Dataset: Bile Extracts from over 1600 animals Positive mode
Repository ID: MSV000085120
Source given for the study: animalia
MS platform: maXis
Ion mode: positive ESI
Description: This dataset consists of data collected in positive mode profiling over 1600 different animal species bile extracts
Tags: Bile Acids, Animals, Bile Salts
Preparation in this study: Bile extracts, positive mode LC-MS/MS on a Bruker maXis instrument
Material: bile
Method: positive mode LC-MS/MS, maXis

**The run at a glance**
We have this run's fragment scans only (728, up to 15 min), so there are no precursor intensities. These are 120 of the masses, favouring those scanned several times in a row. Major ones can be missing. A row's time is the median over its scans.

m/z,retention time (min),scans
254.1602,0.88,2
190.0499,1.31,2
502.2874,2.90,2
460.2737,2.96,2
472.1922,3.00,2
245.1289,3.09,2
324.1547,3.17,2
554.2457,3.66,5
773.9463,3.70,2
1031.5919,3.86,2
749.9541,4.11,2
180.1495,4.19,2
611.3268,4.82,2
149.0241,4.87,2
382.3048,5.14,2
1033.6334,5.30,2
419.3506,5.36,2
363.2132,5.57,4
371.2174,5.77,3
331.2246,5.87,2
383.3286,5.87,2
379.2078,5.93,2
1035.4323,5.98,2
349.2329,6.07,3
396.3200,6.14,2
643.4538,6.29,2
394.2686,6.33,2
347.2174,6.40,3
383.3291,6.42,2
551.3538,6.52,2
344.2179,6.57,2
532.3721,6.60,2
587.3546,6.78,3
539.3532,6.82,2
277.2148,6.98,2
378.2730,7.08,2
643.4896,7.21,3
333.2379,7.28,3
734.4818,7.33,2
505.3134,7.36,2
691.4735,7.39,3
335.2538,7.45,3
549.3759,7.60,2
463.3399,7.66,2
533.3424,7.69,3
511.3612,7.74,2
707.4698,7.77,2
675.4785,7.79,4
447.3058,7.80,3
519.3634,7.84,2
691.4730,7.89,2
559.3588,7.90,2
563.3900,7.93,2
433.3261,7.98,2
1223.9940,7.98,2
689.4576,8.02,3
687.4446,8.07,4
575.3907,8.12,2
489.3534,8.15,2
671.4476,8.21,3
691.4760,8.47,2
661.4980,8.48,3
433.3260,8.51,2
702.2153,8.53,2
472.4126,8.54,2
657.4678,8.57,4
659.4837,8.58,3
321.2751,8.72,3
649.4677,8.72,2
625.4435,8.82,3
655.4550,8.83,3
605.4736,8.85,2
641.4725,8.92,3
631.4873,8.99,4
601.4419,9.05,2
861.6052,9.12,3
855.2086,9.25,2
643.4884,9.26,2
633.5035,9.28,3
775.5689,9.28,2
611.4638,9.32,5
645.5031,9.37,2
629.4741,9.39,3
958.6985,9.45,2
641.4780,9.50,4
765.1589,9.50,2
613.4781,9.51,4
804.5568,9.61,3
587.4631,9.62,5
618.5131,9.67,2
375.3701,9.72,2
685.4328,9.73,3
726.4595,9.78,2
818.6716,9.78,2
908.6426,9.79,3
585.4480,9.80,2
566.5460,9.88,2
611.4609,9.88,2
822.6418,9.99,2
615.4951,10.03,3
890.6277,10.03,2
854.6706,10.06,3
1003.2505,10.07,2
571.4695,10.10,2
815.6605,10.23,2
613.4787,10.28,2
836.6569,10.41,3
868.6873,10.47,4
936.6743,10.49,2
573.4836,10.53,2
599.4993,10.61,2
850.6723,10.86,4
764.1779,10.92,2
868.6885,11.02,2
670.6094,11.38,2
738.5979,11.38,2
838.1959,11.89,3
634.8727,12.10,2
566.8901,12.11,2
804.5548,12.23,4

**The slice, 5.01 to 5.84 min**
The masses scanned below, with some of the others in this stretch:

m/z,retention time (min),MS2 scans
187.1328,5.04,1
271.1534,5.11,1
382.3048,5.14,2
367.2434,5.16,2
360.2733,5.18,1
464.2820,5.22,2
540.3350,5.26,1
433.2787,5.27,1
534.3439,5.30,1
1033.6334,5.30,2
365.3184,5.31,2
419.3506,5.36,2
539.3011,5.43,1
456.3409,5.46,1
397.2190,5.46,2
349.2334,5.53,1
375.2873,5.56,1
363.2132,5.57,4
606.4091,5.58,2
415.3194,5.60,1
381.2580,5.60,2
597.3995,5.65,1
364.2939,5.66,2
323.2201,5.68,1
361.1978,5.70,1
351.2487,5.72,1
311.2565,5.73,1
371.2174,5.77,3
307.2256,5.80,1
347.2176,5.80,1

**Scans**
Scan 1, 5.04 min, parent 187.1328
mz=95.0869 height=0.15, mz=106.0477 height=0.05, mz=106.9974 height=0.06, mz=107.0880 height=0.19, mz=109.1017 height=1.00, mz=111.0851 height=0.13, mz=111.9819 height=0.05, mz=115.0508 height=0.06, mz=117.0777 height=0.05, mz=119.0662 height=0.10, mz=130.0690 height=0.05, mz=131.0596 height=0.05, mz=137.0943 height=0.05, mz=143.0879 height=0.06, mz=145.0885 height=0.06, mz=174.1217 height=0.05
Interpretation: Ion formula probably C10H19O3+.
Annotated peaks:
109.1017 = C8H13+ (C2H6O3 lost)

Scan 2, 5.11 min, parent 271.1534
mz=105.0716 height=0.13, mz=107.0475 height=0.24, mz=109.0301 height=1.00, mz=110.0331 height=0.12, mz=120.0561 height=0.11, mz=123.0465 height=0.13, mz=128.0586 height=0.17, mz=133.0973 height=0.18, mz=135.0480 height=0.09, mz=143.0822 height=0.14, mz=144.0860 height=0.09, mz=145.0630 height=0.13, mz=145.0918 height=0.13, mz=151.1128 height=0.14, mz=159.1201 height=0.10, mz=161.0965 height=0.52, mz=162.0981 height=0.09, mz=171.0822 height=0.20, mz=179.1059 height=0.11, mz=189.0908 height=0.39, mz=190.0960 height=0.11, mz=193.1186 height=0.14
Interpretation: Likely formula C14H22O5 ([M+H]+, ion C14H23O5+). Some main peaks are unassigned, so the spectrum may be mixed.

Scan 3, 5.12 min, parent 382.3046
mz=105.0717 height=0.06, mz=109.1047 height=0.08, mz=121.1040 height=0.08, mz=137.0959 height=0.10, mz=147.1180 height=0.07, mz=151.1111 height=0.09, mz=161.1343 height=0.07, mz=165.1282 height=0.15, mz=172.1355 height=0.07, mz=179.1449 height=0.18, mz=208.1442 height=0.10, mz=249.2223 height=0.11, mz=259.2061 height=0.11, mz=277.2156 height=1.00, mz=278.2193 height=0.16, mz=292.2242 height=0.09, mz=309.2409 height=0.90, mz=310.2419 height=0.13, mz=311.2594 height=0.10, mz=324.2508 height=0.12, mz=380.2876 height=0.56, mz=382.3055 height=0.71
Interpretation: Fragments with one fitting formula: 165.1282 C11H17O+, 147.1180 C11H15+. No formula scored well. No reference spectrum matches.

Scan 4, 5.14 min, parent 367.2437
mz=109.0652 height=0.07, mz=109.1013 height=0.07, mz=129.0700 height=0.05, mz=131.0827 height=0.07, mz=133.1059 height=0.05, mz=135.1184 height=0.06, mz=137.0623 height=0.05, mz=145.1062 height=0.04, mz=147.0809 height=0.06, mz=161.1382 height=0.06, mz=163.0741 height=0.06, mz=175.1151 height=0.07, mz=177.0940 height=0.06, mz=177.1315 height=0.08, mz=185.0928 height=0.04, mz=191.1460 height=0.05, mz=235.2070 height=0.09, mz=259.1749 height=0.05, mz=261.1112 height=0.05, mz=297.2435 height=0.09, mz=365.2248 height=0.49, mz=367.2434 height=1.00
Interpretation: Ion formula probably C19H36NaO5+. This ion alone may not settle the call.

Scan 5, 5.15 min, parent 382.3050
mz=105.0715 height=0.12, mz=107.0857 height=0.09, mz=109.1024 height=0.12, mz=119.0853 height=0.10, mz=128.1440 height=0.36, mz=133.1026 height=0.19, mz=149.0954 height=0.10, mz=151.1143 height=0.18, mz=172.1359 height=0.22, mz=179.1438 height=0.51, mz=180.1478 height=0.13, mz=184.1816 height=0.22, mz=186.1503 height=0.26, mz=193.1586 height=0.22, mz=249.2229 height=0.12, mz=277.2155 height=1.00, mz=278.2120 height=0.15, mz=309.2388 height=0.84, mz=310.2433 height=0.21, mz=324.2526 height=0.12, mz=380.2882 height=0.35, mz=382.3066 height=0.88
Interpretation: Fragments with one fitting formula: 128.1440 C8H18N+, 119.0853 C9H11+, 107.0857 C8H11+. No formula scored well. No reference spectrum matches.

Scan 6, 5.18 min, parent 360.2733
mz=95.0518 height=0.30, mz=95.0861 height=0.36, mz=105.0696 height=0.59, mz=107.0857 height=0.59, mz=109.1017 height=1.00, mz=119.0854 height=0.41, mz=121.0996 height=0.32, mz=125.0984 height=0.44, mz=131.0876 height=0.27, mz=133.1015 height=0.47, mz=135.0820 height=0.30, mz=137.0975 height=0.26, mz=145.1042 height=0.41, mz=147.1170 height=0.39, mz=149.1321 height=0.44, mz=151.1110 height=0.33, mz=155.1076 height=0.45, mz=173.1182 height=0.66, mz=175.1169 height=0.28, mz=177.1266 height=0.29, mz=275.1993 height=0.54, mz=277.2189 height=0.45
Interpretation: Likely formula C19H34O5 ([M+NH4]+, ion C19H38NO5+).
Annotated peaks:
95.0861 = C7H11+
105.0696 = C8H9+
107.0857 = C8H11+
109.1017 = C8H13+
119.0854 = C9H11+
133.1015 = C10H13+
147.1170 = C11H15+
149.1321 = C11H17+
151.1110 = C10H15O+
155.1076 = C9H15O2+
173.1182 = C9H17O3+
177.1266 = C12H17O+
275.1993 = C18H27O2+

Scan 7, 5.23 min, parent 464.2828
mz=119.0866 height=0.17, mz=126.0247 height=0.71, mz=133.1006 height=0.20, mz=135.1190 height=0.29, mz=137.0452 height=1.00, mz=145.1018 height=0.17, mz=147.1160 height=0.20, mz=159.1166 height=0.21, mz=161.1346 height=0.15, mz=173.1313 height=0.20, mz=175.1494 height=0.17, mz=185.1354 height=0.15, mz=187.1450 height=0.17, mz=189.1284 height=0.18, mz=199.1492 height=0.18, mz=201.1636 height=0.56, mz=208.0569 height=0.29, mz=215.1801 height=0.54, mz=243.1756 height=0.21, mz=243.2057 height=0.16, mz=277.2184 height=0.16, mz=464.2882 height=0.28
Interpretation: Ion formula probably C26H42NO4S+. Likely class: Steroids and steroid derivatives.
Annotated peaks:
119.0866 = C9H11+
133.1006 = C10H13+
145.1018 = C11H13+
147.1160 = C11H15+
159.1166 = C12H15+
175.1494 = C13H19+
185.1354 = C11H21S+
189.1284 = C13H17O+
199.1492 = C15H19+
201.1636 = C15H21+
208.0569 = C11H12O2S+•
215.1801 = C16H23+
243.1756 = C17H23O+
277.2184 = C15H33O2S+
464.2882 = precursor

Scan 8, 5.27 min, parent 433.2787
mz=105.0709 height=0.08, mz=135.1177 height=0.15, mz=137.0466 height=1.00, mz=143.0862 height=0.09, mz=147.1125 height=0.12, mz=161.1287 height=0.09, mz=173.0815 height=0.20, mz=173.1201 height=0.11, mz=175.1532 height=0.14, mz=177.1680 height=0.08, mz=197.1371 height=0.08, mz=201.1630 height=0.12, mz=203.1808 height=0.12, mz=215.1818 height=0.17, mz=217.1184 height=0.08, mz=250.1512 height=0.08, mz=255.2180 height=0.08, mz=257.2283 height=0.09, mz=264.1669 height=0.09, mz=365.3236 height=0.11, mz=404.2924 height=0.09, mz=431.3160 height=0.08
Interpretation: Fragments with one fitting formula: 147.1125 C6H15N2O2+, 143.0862 C11H11+, 135.1177 C10H15+, 105.0709 C8H9+. No formula scored well. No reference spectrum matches.

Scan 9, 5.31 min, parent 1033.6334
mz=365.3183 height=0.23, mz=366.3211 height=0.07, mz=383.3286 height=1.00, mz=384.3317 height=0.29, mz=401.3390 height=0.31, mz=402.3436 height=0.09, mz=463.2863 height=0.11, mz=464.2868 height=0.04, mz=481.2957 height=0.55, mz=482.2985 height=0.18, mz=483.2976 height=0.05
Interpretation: Ion formula probably C54H97O14S2+.

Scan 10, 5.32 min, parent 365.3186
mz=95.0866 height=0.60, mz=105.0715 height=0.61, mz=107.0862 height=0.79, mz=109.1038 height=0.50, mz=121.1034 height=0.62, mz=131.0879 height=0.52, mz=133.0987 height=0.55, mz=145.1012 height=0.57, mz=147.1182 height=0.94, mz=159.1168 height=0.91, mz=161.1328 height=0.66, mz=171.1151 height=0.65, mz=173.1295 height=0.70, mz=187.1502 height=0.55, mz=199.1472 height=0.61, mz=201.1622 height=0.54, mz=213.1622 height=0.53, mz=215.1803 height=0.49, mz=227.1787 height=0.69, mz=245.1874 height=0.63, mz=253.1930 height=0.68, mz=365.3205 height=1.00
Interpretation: Ion formula probably C27H41+. This ion alone may not settle the call.

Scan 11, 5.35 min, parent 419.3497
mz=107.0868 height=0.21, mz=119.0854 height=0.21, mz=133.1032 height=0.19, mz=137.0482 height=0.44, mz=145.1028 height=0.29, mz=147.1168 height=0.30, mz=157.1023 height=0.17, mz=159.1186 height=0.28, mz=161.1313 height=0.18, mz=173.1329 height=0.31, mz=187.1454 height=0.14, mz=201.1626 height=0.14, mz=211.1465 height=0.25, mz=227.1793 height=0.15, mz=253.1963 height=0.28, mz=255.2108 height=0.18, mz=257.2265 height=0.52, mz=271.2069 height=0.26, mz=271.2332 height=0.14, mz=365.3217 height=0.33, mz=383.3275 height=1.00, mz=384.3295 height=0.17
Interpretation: The ion is C27H47O3+. This scan alone may not settle the call.

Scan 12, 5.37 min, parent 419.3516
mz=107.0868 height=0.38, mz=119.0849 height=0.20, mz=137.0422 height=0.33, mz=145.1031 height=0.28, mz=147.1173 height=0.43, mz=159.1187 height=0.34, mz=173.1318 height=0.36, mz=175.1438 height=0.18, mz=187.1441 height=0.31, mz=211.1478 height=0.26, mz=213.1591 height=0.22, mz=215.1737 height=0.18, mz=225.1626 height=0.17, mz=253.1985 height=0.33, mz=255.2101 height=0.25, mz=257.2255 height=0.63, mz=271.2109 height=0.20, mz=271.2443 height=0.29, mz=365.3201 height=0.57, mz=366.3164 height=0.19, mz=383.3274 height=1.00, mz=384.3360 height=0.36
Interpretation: The ion is C27H47O3+. This scan alone may not settle the call.

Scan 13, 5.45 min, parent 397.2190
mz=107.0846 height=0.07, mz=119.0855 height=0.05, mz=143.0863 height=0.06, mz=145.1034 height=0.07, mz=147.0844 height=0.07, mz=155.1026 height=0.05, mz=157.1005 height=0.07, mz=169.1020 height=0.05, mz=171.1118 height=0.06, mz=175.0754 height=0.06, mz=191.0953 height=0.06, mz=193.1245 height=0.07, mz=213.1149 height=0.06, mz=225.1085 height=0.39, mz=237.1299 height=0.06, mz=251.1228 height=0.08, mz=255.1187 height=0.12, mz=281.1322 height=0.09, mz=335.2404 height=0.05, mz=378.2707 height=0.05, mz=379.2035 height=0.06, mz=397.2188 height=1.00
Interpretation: Fragments with one fitting formula: 169.1020 C13H13+, 143.0863 C11H11+, 119.0855 C9H11+. No formula scored well. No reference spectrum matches.

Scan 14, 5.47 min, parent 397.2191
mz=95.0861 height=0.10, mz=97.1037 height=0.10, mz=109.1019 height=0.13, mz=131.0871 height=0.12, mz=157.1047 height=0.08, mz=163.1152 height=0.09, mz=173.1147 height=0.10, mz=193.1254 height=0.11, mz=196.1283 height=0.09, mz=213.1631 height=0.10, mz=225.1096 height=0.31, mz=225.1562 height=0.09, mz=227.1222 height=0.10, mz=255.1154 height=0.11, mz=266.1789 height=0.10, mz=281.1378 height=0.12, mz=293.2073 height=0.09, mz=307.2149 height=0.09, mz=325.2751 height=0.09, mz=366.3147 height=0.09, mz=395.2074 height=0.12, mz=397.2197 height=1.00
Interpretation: Fragments with one fitting formula: 109.1019 C8H13+, 95.0861 C7H11+. No formula scored well. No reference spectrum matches.

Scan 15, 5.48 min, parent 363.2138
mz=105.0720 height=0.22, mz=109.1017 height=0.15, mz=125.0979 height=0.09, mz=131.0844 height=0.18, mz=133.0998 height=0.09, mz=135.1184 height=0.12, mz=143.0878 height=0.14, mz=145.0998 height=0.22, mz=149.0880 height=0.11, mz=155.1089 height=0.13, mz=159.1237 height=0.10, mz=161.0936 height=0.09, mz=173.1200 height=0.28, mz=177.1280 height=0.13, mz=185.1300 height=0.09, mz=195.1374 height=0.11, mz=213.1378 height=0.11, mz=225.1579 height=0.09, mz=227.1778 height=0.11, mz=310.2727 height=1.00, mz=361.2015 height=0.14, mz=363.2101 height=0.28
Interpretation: Ion formula probably C19H32NaO5+. This spectrum alone may not be enough to confirm it. Some main peaks are unassigned, so the spectrum may be mixed.

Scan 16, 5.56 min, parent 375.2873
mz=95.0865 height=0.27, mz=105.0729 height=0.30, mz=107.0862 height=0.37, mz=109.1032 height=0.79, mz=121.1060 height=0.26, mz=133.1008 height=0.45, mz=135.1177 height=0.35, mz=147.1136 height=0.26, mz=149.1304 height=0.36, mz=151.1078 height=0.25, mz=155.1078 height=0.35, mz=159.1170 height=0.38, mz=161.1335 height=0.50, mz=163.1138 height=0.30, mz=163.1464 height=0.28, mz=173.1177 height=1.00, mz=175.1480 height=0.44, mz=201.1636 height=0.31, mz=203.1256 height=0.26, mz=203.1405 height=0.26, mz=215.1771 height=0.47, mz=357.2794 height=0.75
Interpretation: The ion is C24H39O3+.
Annotated peaks:
95.0865 = C7H11+
107.0862 = C8H11+
133.1008 = C10H13+
135.1177 = C10H15+
155.1078 = C9H15O2+
159.1170 = C12H15+
161.1335 = C12H17+
173.1177 = C9H17O3+
175.1480 = C13H19+
201.1636 = C15H21+
357.2794 = C24H37O2+ (H2O lost)

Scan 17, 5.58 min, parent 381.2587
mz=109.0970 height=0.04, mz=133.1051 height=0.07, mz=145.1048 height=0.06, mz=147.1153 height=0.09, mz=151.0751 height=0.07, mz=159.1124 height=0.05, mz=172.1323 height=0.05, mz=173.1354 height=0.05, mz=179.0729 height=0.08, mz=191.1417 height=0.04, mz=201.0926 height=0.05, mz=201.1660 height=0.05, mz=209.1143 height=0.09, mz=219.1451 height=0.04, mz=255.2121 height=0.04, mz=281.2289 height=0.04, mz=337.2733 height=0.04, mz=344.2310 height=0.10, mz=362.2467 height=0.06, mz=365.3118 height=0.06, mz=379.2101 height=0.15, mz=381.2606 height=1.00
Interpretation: Ion formula probably C20H38NaO5+. This ion alone may not settle the call.

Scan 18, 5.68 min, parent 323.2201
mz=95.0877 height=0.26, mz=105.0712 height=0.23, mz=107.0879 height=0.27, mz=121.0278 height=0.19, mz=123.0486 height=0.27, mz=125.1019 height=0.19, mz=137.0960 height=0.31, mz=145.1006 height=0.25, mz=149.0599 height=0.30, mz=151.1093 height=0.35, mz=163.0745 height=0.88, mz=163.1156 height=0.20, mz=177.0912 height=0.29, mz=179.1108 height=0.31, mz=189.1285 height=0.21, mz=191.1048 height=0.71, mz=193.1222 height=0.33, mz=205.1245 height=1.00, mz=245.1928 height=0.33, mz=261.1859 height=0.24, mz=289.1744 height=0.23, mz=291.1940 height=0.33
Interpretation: Ion formula probably C19H31O4+.

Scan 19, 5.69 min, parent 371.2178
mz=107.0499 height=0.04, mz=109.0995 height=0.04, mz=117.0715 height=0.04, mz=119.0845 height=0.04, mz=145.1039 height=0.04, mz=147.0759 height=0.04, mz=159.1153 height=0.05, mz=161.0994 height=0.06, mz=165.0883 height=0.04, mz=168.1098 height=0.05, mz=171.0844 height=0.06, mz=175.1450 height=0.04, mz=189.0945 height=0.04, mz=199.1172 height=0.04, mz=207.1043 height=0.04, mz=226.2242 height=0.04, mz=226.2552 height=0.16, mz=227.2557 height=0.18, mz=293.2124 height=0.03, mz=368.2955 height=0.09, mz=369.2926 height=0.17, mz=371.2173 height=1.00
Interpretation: Ion formula probably C21H32NaO4+.

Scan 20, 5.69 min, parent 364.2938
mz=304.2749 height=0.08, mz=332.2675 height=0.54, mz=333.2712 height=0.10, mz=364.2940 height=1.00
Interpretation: Precursor loses CH4O to 332.2675, C2H4O2 to 304.2749. No formula scored well. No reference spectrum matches.

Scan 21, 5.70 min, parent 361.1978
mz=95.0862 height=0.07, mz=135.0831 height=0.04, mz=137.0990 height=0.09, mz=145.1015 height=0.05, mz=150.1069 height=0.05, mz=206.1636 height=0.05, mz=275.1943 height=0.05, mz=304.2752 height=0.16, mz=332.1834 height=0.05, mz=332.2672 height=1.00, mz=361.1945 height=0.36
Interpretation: Fragments with one fitting formula: 145.1015 C11H13+, 95.0862 C7H11+. No formula scored well. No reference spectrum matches.

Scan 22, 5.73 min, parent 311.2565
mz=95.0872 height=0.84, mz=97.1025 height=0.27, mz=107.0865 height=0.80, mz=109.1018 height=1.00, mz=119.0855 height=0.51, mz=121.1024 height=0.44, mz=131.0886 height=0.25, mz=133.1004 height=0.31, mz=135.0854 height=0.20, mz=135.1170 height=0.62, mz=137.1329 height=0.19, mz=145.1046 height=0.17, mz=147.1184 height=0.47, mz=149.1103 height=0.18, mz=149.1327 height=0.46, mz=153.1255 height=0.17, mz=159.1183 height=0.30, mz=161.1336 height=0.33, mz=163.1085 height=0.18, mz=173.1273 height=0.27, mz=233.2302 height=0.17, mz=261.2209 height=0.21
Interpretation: Ion formula probably C19H35O3+.

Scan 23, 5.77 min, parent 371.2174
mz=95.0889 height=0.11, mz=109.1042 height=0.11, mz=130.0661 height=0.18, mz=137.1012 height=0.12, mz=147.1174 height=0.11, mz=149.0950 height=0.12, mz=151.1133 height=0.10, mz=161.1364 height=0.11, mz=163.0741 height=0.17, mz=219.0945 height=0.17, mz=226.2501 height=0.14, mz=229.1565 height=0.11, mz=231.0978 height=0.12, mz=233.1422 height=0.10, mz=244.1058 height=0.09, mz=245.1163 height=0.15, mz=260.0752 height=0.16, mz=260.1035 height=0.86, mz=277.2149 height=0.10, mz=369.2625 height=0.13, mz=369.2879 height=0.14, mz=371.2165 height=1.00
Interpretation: Fragments with one fitting formula: 147.1174 C11H15+, 130.0661 C9H8N+. Commonly read as 130.0661 (indole methylene), though other structures fit. No formula scored well. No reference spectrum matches.

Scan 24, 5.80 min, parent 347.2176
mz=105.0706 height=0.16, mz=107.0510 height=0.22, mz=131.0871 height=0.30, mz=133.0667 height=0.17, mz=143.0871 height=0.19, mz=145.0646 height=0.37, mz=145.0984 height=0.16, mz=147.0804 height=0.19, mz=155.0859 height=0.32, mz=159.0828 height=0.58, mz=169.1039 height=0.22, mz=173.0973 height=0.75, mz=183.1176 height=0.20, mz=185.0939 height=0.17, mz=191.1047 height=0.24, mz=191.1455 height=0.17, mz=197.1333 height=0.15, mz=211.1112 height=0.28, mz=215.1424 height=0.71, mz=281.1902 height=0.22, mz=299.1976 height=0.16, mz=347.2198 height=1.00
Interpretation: Ion formula probably C19H32NaO4+. This spectrum alone may not be enough to confirm it.

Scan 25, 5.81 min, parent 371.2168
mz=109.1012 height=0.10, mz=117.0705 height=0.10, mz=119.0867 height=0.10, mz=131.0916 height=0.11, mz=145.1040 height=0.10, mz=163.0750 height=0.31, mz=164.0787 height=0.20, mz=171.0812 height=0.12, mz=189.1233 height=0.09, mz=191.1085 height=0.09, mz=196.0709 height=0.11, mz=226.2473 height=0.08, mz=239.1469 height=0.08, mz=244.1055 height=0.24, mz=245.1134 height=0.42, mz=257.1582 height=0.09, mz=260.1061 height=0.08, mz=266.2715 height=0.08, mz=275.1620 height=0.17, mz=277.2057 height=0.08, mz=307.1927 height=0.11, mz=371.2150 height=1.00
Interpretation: Fragments with one fitting formula: 119.0867 C9H11+, 117.0705 C9H9+, 109.1012 C8H13+. Ranked ion formulas (unconfirmed): C18H31N2O6+ 0.27. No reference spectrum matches.

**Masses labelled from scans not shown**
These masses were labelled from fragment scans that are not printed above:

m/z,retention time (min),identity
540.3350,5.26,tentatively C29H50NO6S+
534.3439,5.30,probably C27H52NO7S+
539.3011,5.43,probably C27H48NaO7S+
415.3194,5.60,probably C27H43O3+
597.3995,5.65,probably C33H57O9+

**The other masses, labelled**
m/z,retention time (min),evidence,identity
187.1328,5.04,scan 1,tentatively C10H19O3+
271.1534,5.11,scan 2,probably C14H22O5 [M+H]+ (the spectrum may be mixed)
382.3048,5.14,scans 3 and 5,unassigned
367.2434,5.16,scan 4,tentatively C19H36NaO5+
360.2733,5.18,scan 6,probably C19H34O5 [M+NH4]+
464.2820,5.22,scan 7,tentatively C26H42NO4S+
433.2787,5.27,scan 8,unassigned
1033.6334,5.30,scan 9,tentatively C54H97O14S2+
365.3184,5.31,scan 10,tentatively C27H41+
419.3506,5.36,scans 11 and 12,probably C27H47O3+
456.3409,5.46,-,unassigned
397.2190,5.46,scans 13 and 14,unassigned
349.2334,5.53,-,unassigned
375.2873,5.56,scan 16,C24H39O3+
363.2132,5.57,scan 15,tentatively C19H32NaO5+ (the spectrum may be mixed)
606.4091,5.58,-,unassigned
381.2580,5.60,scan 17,tentatively C20H38NaO5+
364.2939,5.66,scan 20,unassigned
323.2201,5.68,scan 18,tentatively C19H31O4+
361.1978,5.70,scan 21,unassigned
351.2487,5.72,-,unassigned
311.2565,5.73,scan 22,tentatively C19H35O3+
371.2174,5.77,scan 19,tentatively C21H32NaO4+
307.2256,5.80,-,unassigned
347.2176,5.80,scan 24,tentatively C19H32NaO4+